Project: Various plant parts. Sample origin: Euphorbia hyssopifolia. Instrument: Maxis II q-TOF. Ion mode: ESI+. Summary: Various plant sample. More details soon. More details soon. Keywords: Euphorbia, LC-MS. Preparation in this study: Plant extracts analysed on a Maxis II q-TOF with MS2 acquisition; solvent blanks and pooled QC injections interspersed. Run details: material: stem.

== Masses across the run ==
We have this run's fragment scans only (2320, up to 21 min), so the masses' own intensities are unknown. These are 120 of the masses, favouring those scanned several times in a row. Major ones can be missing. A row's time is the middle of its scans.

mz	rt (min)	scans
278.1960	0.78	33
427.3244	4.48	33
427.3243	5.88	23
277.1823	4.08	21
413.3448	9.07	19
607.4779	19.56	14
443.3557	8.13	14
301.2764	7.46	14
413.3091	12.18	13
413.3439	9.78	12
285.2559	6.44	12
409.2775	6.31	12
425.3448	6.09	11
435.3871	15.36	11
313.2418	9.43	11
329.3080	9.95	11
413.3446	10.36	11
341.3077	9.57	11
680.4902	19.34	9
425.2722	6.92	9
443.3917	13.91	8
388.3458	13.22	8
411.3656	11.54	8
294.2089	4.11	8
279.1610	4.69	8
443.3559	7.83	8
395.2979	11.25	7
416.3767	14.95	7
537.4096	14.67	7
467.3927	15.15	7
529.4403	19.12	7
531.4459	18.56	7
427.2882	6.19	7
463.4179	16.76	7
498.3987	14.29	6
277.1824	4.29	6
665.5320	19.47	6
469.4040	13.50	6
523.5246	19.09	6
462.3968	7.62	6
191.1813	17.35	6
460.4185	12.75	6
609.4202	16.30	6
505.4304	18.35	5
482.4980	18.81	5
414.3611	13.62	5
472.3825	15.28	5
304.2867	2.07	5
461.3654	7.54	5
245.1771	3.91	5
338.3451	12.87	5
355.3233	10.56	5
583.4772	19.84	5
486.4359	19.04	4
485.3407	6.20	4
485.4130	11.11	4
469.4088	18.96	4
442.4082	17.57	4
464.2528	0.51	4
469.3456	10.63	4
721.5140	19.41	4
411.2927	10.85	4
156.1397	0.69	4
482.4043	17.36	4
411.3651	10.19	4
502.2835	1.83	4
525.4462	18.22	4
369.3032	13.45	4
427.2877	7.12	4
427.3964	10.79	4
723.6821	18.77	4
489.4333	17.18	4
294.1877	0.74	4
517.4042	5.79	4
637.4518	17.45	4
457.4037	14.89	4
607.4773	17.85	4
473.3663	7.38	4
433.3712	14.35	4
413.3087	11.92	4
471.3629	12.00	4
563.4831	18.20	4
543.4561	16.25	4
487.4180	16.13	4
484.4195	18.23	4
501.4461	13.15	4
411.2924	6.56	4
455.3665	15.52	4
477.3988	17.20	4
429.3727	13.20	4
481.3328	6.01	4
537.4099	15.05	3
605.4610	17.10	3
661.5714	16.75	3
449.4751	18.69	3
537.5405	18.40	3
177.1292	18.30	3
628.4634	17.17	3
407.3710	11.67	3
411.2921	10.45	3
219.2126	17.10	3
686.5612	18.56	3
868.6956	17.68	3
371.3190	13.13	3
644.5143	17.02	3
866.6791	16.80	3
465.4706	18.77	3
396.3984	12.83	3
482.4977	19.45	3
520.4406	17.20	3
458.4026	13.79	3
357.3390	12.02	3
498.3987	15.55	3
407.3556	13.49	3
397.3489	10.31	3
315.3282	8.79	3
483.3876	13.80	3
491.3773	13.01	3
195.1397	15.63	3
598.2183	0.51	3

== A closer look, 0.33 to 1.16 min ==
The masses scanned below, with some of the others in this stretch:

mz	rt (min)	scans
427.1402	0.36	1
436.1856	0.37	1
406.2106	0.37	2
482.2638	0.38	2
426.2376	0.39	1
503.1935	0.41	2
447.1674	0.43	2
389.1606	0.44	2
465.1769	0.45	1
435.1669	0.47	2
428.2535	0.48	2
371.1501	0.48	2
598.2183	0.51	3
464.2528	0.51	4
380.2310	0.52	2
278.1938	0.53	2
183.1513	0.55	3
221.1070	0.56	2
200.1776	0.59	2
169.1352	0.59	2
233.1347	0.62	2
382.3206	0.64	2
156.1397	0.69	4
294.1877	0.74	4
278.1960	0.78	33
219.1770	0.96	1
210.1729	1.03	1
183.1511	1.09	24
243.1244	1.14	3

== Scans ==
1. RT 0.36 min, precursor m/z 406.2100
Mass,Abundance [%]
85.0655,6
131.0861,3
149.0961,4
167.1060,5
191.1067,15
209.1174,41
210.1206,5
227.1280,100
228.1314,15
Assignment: Putatively 12:4+3O fatty acyl hexoside (C18H28O9, [M+NH4]+): O=C(O)CC1CCC(=O)C1CC=CCCOC1OC(CO)C(O)C(O)C1O Stereochemistry is not determined.
Assigned peaks:
- 85.0655 C5H9O+
- 131.0861 C10H11+
- 149.0961 C10H13O+
- 167.1060 C10H15O2+
- 191.1067 C12H15O2+
- 209.1174 C12H17O3+
- 227.1280 C12H19O4+

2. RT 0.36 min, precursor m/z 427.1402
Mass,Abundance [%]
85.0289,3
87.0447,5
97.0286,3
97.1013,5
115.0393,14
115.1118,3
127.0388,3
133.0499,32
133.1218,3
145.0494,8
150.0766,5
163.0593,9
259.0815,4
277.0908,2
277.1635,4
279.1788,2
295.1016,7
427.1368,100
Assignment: Comes out with scan 1, and the two masses fit one molecule, C18H28O9, as [M+NH4]+ there and [M+K]+ here. [M+K]+ of C18H28O9; a weak lead is 12:4+3O fatty acyl hexoside, O=C(O)CC1CCC(=O)C1CC=CCCOC1OC(CO)C(O)C(O)C1O or something close to it. This ion alone may not settle the call. (p = 0.58).
Assigned peaks:
- 85.0289 C4H5O2+
- 87.0447 C4H7O2+
- 97.0286 C5H5O2+
- 97.1013 C7H13+
- 115.0393 C5H7O3+
- 115.1118 C7H15O+
- 127.0388 C6H7O3+
- 133.0499 C5H9O4+
- 133.1218 C7H17O2+
- 145.0494 C6H9O4+
- 163.0593 C6H11O5+
- 259.0815 C11H15O7+
- 277.0908 C11H17O8+
- 277.1635 C13H25O6+
- 295.1016 C11H19O9+
- 427.1368 C18H28KO9+ (precursor)

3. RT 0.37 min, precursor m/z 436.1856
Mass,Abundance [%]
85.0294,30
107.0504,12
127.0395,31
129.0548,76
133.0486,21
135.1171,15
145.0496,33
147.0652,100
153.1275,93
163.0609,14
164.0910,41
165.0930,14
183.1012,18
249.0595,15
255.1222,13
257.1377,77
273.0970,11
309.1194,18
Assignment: Best ion formula, uncertain: C18H30NO11+. (p = 0.62).
Assigned peaks:
- 127.0395 C6H7O3+
- 129.0548 C6H9O3+
- 133.0486 C5H9O4+
- 145.0496 C6H9O4+
- 147.0652 C6H11O4+
- 153.1275 C10H17O+
- 163.0609 C6H11O5+
- 164.0910 C6H14NO4+
- 183.1012 C10H15O3+
- 249.0595 C9H13O8+
- 255.1222 C13H19O5+
- 257.1377 C13H21O5+
- 273.0970 C12H17O7+
- 309.1194 C12H21O9+

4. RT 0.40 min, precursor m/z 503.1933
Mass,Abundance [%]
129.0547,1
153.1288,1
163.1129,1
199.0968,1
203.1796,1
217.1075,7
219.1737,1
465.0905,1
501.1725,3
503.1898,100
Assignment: Likely formula C21H36O11 ([M+K]+, ion C21H36KO11+). This ion alone may not settle the call. (p = 0.88).
Assigned peaks:
- 129.0547 C6H9O3+
- 199.0968 C10H15O4+
- 217.1075 C10H17O5+
- 219.1737 C15H23O+
- 503.1898 C21H36KO11+ (precursor)

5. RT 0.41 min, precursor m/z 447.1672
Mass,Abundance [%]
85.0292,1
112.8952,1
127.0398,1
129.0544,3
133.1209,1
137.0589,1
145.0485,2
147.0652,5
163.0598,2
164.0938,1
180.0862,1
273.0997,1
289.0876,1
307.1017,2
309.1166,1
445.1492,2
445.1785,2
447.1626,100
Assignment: Best ion formula, uncertain: C18H32KO10+. This ion alone may not settle the call. (p = 0.70).
Assigned peaks:
- 85.0292 C4H5O2+
- 127.0398 C6H7O3+
- 129.0544 C6H9O3+
- 137.0589 C8H9O2+
- 145.0485 C6H9O4+
- 147.0652 C6H11O4+
- 163.0598 C6H11O5+
- 307.1017 C12H19O9+
- 309.1166 C12H21O9+
- 447.1626 C18H32KO10+ (precursor)

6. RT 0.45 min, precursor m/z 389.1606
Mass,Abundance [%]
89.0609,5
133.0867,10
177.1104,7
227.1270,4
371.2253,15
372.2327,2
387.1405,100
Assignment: Small ions: 133.0867 C6H13O3+.

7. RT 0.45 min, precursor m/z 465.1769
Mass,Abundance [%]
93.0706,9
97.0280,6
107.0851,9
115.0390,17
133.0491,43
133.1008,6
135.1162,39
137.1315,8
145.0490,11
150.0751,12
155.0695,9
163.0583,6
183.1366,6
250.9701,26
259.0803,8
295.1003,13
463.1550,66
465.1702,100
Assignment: Small ions: 133.1008 C10H13+, 115.0390 C5H7O3+, 107.0851 C8H11+, 93.0706 C7H9+.

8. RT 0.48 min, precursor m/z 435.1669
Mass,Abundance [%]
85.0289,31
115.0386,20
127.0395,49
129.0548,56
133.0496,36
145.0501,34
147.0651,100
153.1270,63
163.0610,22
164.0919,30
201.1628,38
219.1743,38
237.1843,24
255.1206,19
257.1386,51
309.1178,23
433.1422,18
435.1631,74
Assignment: Small ions: 129.0548 C6H9O3+, 127.0395 C6H7O3+, 115.0386 C5H7O3+, 85.0289 C4H5O2+.

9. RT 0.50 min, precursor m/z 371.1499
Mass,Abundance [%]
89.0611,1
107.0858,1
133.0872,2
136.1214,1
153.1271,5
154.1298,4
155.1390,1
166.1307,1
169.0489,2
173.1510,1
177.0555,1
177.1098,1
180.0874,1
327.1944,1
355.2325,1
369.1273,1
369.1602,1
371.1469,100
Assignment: Best ion formula, uncertain: C19H24NaO6+.

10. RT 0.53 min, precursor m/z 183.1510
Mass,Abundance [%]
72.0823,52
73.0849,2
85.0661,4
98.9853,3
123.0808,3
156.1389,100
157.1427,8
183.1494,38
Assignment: Likely formula C10H18N2O ([M+H]+, ion C10H19N2O+). A better scan would help confirm this. (p = 0.92).
Candidates, with the chance of each:
- 7% N-(1-cyano-2-methylpropyl)-3-methylbutanamide, CC(C)CC(=O)NC(C#N)C(C)C as [M+H]+
- 4% Valrocemide, CCCC(CCC)C(=O)NCC(N)=O as [M+H-H2O]+
- 3% N-(1-cyano-2-methylpropyl)-2,2-dimethylpropanamide, CC(C)C(C#N)NC(=O)C(C)(C)C as [M+H]+
- 86% something else
Assigned peaks:
- 156.1389 C9H18NO+
- 183.1494 C10H19N2O+ (precursor)

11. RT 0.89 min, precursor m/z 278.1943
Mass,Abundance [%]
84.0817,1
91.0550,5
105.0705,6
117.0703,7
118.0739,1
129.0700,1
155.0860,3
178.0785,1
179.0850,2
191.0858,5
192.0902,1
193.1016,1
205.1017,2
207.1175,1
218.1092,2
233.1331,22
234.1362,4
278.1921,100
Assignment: Mass differences fit C2H7N to 233.1331. Small ions: 117.0703 C9H9+, 105.0705 C8H9+.

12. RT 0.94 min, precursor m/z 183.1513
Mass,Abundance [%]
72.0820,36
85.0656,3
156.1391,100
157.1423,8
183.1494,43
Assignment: Likely formula C10H18N2O ([M+H]+, ion C10H19N2O+). A better scan would help confirm this. (p = 0.84).
Assigned peaks:
- 156.1391 C9H18NO+
- 183.1494 C10H19N2O+ (precursor)

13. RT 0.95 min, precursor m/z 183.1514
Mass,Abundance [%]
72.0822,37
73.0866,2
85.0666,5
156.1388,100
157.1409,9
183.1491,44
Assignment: Best ion formula, uncertain: C10H19N2O+. (p = 0.59).
Assigned peaks:
- 156.1388 C9H18NO+
- 183.1491 C10H19N2O+ (precursor)

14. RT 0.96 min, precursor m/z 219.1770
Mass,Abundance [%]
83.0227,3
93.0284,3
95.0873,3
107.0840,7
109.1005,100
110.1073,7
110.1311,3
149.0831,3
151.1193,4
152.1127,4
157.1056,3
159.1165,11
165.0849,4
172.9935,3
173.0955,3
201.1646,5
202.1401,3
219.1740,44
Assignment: Best ion formula, uncertain: C15H23O+. (p = 0.87).
Candidates for C15H22O [M+H]+, with the chance of each:
- 11% Muurolladie-3-One, CC1=CC2C(CC1=O)C(C)=CCC2C(C)C
- 6% CC1=CCC(C2=CCCC(C=O)C2)C1(C)C
- 83% something else
Assigned peaks:
- 109.1005 C8H13+
- 159.1165 C12H15+
- 201.1646 C15H21+
- 219.1740 C15H23O+ (precursor)

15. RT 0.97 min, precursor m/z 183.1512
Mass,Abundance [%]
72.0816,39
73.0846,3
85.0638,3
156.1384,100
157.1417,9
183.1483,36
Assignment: Best ion formula, uncertain: C10H19N2O+. (p = 0.59).
Assigned peaks:
- 72.0816 C4H10N+
- 156.1384 C9H18NO+
- 183.1483 C10H19N2O+ (precursor)

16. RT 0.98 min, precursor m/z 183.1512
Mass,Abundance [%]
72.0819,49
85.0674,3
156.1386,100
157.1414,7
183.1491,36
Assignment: Best ion formula, uncertain: C10H19N2O+. (p = 0.59).
Assigned peaks:
- 156.1386 C9H18NO+
- 183.1491 C10H19N2O+ (precursor)

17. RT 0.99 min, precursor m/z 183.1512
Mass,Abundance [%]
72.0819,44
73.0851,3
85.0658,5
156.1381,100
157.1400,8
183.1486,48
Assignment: Likely formula C10H18N2O ([M+H]+, ion C10H19N2O+). A better scan would help confirm this. (p = 0.90).
Candidates, with the chance of each:
- 7% N-(1-cyano-2-methylpropyl)-3-methylbutanamide, CC(C)CC(=O)NC(C#N)C(C)C as [M+H]+
- 4% Valrocemide, CCCC(CCC)C(=O)NCC(N)=O as [M+H-H2O]+
- 3% N-(1-cyano-2-methylpropyl)-2,2-dimethylpropanamide, CC(C)C(C#N)NC(=O)C(C)(C)C as [M+H]+
- 86% something else
Assigned peaks:
- 156.1381 C9H18NO+
- 183.1486 C10H19N2O+ (precursor)

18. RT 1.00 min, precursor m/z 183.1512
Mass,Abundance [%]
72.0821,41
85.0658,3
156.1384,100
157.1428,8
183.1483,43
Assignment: Likely formula C10H18N2O ([M+H]+, ion C10H19N2O+). A better scan would help confirm this. (p = 0.89).
Candidates, with the chance of each:
- 7% N-(1-cyano-2-methylpropyl)-3-methylbutanamide, CC(C)CC(=O)NC(C#N)C(C)C as [M+H]+
- 3% Valrocemide, CCCC(CCC)C(=O)NCC(N)=O as [M+H-H2O]+
- 3% N-(1-cyano-2-methylpropyl)-2,2-dimethylpropanamide, CC(C)C(C#N)NC(=O)C(C)(C)C as [M+H]+
- 87% something else
Assigned peaks:
- 156.1384 C9H18NO+
- 183.1483 C10H19N2O+ (precursor)

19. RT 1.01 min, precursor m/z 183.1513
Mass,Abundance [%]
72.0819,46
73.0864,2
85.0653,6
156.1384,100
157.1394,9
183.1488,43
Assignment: Likely formula C10H18N2O ([M+H]+, ion C10H19N2O+). A better scan would help confirm this. (p = 0.85).
Candidates, with the chance of each:
- 7% N-(1-cyano-2-methylpropyl)-3-methylbutanamide, CC(C)CC(=O)NC(C#N)C(C)C as [M+H]+
- 3% Valrocemide, CCCC(CCC)C(=O)NCC(N)=O as [M+H-H2O]+
- 3% N-(1-cyano-2-methylpropyl)-2,2-dimethylpropanamide, CC(C)C(C#N)NC(=O)C(C)(C)C as [M+H]+
- 87% something else
Assigned peaks:
- 85.0653 C5H9O+
- 156.1384 C9H18NO+
- 183.1488 C10H19N2O+ (precursor)

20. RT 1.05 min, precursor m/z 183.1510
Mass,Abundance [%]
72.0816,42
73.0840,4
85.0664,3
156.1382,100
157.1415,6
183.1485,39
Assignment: Likely formula C10H18N2O ([M+H]+, ion C10H19N2O+). A better scan would help confirm this. (p = 0.90).
Candidates, with the chance of each:
- 7% N-(1-cyano-2-methylpropyl)-3-methylbutanamide, CC(C)CC(=O)NC(C#N)C(C)C as [M+H]+
- 4% Valrocemide, CCCC(CCC)C(=O)NCC(N)=O as [M+H-H2O]+
- 3% N-(1-cyano-2-methylpropyl)-2,2-dimethylpropanamide, CC(C)C(C#N)NC(=O)C(C)(C)C as [M+H]+
- 86% something else
Assigned peaks:
- 72.0816 C4H10N+
- 156.1382 C9H18NO+
- 183.1485 C10H19N2O+ (precursor)

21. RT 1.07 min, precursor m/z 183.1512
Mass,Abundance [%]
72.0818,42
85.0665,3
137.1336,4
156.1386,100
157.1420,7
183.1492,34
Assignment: Likely formula C10H18N2O ([M+H]+, ion C10H19N2O+). A better scan would help confirm this. (p = 0.84).
Candidates, with the chance of each:
- 7% N-(1-cyano-2-methylpropyl)-3-methylbutanamide, CC(C)CC(=O)NC(C#N)C(C)C as [M+H]+
- 3% Valrocemide, CCCC(CCC)C(=O)NCC(N)=O as [M+H-H2O]+
- 3% N-(1-cyano-2-methylpropyl)-2,2-dimethylpropanamide, CC(C)C(C#N)NC(=O)C(C)(C)C as [M+H]+
- 87% something else
Assigned peaks:
- 156.1386 C9H18NO+
- 183.1492 C10H19N2O+ (precursor)

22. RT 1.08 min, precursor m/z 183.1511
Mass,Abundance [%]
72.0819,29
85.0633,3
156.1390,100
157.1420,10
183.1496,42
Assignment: Likely formula C10H18N2O ([M+H]+, ion C10H19N2O+). A better scan would help confirm this. (p = 0.90).
Candidates, with the chance of each:
- 7% N-(1-cyano-2-methylpropyl)-3-methylbutanamide, CC(C)CC(=O)NC(C#N)C(C)C as [M+H]+
- 4% Valrocemide, CCCC(CCC)C(=O)NCC(N)=O as [M+H-H2O]+
- 3% N-(1-cyano-2-methylpropyl)-2,2-dimethylpropanamide, CC(C)C(C#N)NC(=O)C(C)(C)C as [M+H]+
- 86% something else
Assigned peaks:
- 156.1390 C9H18NO+
- 183.1496 C10H19N2O+ (precursor)

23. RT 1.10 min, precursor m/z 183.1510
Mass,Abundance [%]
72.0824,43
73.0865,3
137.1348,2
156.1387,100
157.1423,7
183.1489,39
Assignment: Likely formula C10H18N2O ([M+H]+, ion C10H19N2O+). A better scan would help confirm this. (p = 0.91).
Candidates, with the chance of each:
- 7% N-(1-cyano-2-methylpropyl)-3-methylbutanamide, CC(C)CC(=O)NC(C#N)C(C)C as [M+H]+
- 4% Valrocemide, CCCC(CCC)C(=O)NCC(N)=O as [M+H-H2O]+
- 3% N-(1-cyano-2-methylpropyl)-2,2-dimethylpropanamide, CC(C)C(C#N)NC(=O)C(C)(C)C as [M+H]+
- 86% something else
Assigned peaks:
- 156.1387 C9H18NO+
- 183.1489 C10H19N2O+ (precursor)

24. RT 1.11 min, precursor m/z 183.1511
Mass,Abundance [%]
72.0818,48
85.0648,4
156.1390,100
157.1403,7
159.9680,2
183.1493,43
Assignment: Likely formula C10H18N2O ([M+H]+, ion C10H19N2O+). A better scan would help confirm this. (p = 0.91).
Candidates, with the chance of each:
- 7% N-(1-cyano-2-methylpropyl)-3-methylbutanamide, CC(C)CC(=O)NC(C#N)C(C)C as [M+H]+
- 4% Valrocemide, CCCC(CCC)C(=O)NCC(N)=O as [M+H-H2O]+
- 3% N-(1-cyano-2-methylpropyl)-2,2-dimethylpropanamide, CC(C)C(C#N)NC(=O)C(C)(C)C as [M+H]+
- 86% something else
Assigned peaks:
- 85.0648 C5H9O+
- 156.1390 C9H18NO+
- 183.1493 C10H19N2O+ (precursor)

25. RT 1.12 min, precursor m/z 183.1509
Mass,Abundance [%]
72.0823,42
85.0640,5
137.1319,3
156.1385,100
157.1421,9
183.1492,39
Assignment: Likely formula C10H18N2O ([M+H]+, ion C10H19N2O+). A better scan would help confirm this. (p = 0.92).
Candidates, with the chance of each:
- 7% N-(1-cyano-2-methylpropyl)-3-methylbutanamide, CC(C)CC(=O)NC(C#N)C(C)C as [M+H]+
- 4% Valrocemide, CCCC(CCC)C(=O)NCC(N)=O as [M+H-H2O]+
- 3% N-(1-cyano-2-methylpropyl)-2,2-dimethylpropanamide, CC(C)C(C#N)NC(=O)C(C)(C)C as [M+H]+
- 86% something else
Assigned peaks:
- 85.0640 C5H9O+
- 156.1385 C9H18NO+
- 183.1492 C10H19N2O+ (precursor)

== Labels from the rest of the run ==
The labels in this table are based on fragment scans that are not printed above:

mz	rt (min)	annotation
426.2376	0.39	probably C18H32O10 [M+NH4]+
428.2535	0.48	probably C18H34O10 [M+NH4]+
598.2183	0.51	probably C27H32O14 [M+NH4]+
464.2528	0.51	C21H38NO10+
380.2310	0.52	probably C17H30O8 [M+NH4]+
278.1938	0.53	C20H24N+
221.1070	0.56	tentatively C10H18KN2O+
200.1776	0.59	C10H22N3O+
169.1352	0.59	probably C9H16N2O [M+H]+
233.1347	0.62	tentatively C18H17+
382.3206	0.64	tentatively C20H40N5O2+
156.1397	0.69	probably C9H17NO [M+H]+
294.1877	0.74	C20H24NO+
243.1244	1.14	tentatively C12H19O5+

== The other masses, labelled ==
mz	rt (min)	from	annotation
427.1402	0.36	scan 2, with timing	probably [M+K]+ of the molecule that gives 406.2106 (putatively 12:4+3O fatty acyl hexoside or an isomer)
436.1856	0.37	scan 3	tentatively C18H30NO11+
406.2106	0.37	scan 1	putatively 12:4+3O fatty acyl hexoside or an isomer, C18H28O9 [M+NH4]+
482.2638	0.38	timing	probably [M+NH4]+ of the molecule that gives 503.1935 (C21H36O11)
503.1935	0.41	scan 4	probably C21H36O11 [M+K]+
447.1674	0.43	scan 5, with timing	probably [M+K]+ of the molecule that gives 426.2376 (C18H32O10)
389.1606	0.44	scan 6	unknown
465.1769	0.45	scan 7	unknown
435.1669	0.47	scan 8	unknown
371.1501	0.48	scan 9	tentatively C19H24NaO6+
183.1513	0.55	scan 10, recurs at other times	probably C10H18N2O [M+H]+ (perhaps background, or a peak's tail)
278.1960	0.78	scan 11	unknown
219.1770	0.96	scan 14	tentatively C15H23O+
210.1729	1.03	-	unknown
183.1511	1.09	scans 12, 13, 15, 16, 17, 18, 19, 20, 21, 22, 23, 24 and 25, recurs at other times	probably C10H18N2O [M+H]+ (perhaps background, or a peak's tail)

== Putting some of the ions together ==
- At 0.37 min, 2 masses probably come from one molecule, putatively 12:4+3O fatty acyl hexoside or an isomer (C18H28O9): 406.2106 [M+NH4]+ and 427.1402 [M+K]+.
- At 0.39 min, 2 masses probably come from one molecule, C18H32O10: 426.2376 [M+NH4]+ and 447.1674 [M+K]+.
- At 0.41 min, 2 masses probably come from one molecule, C21H36O11: 503.1935 [M+K]+ and 482.2638 [M+NH4]+.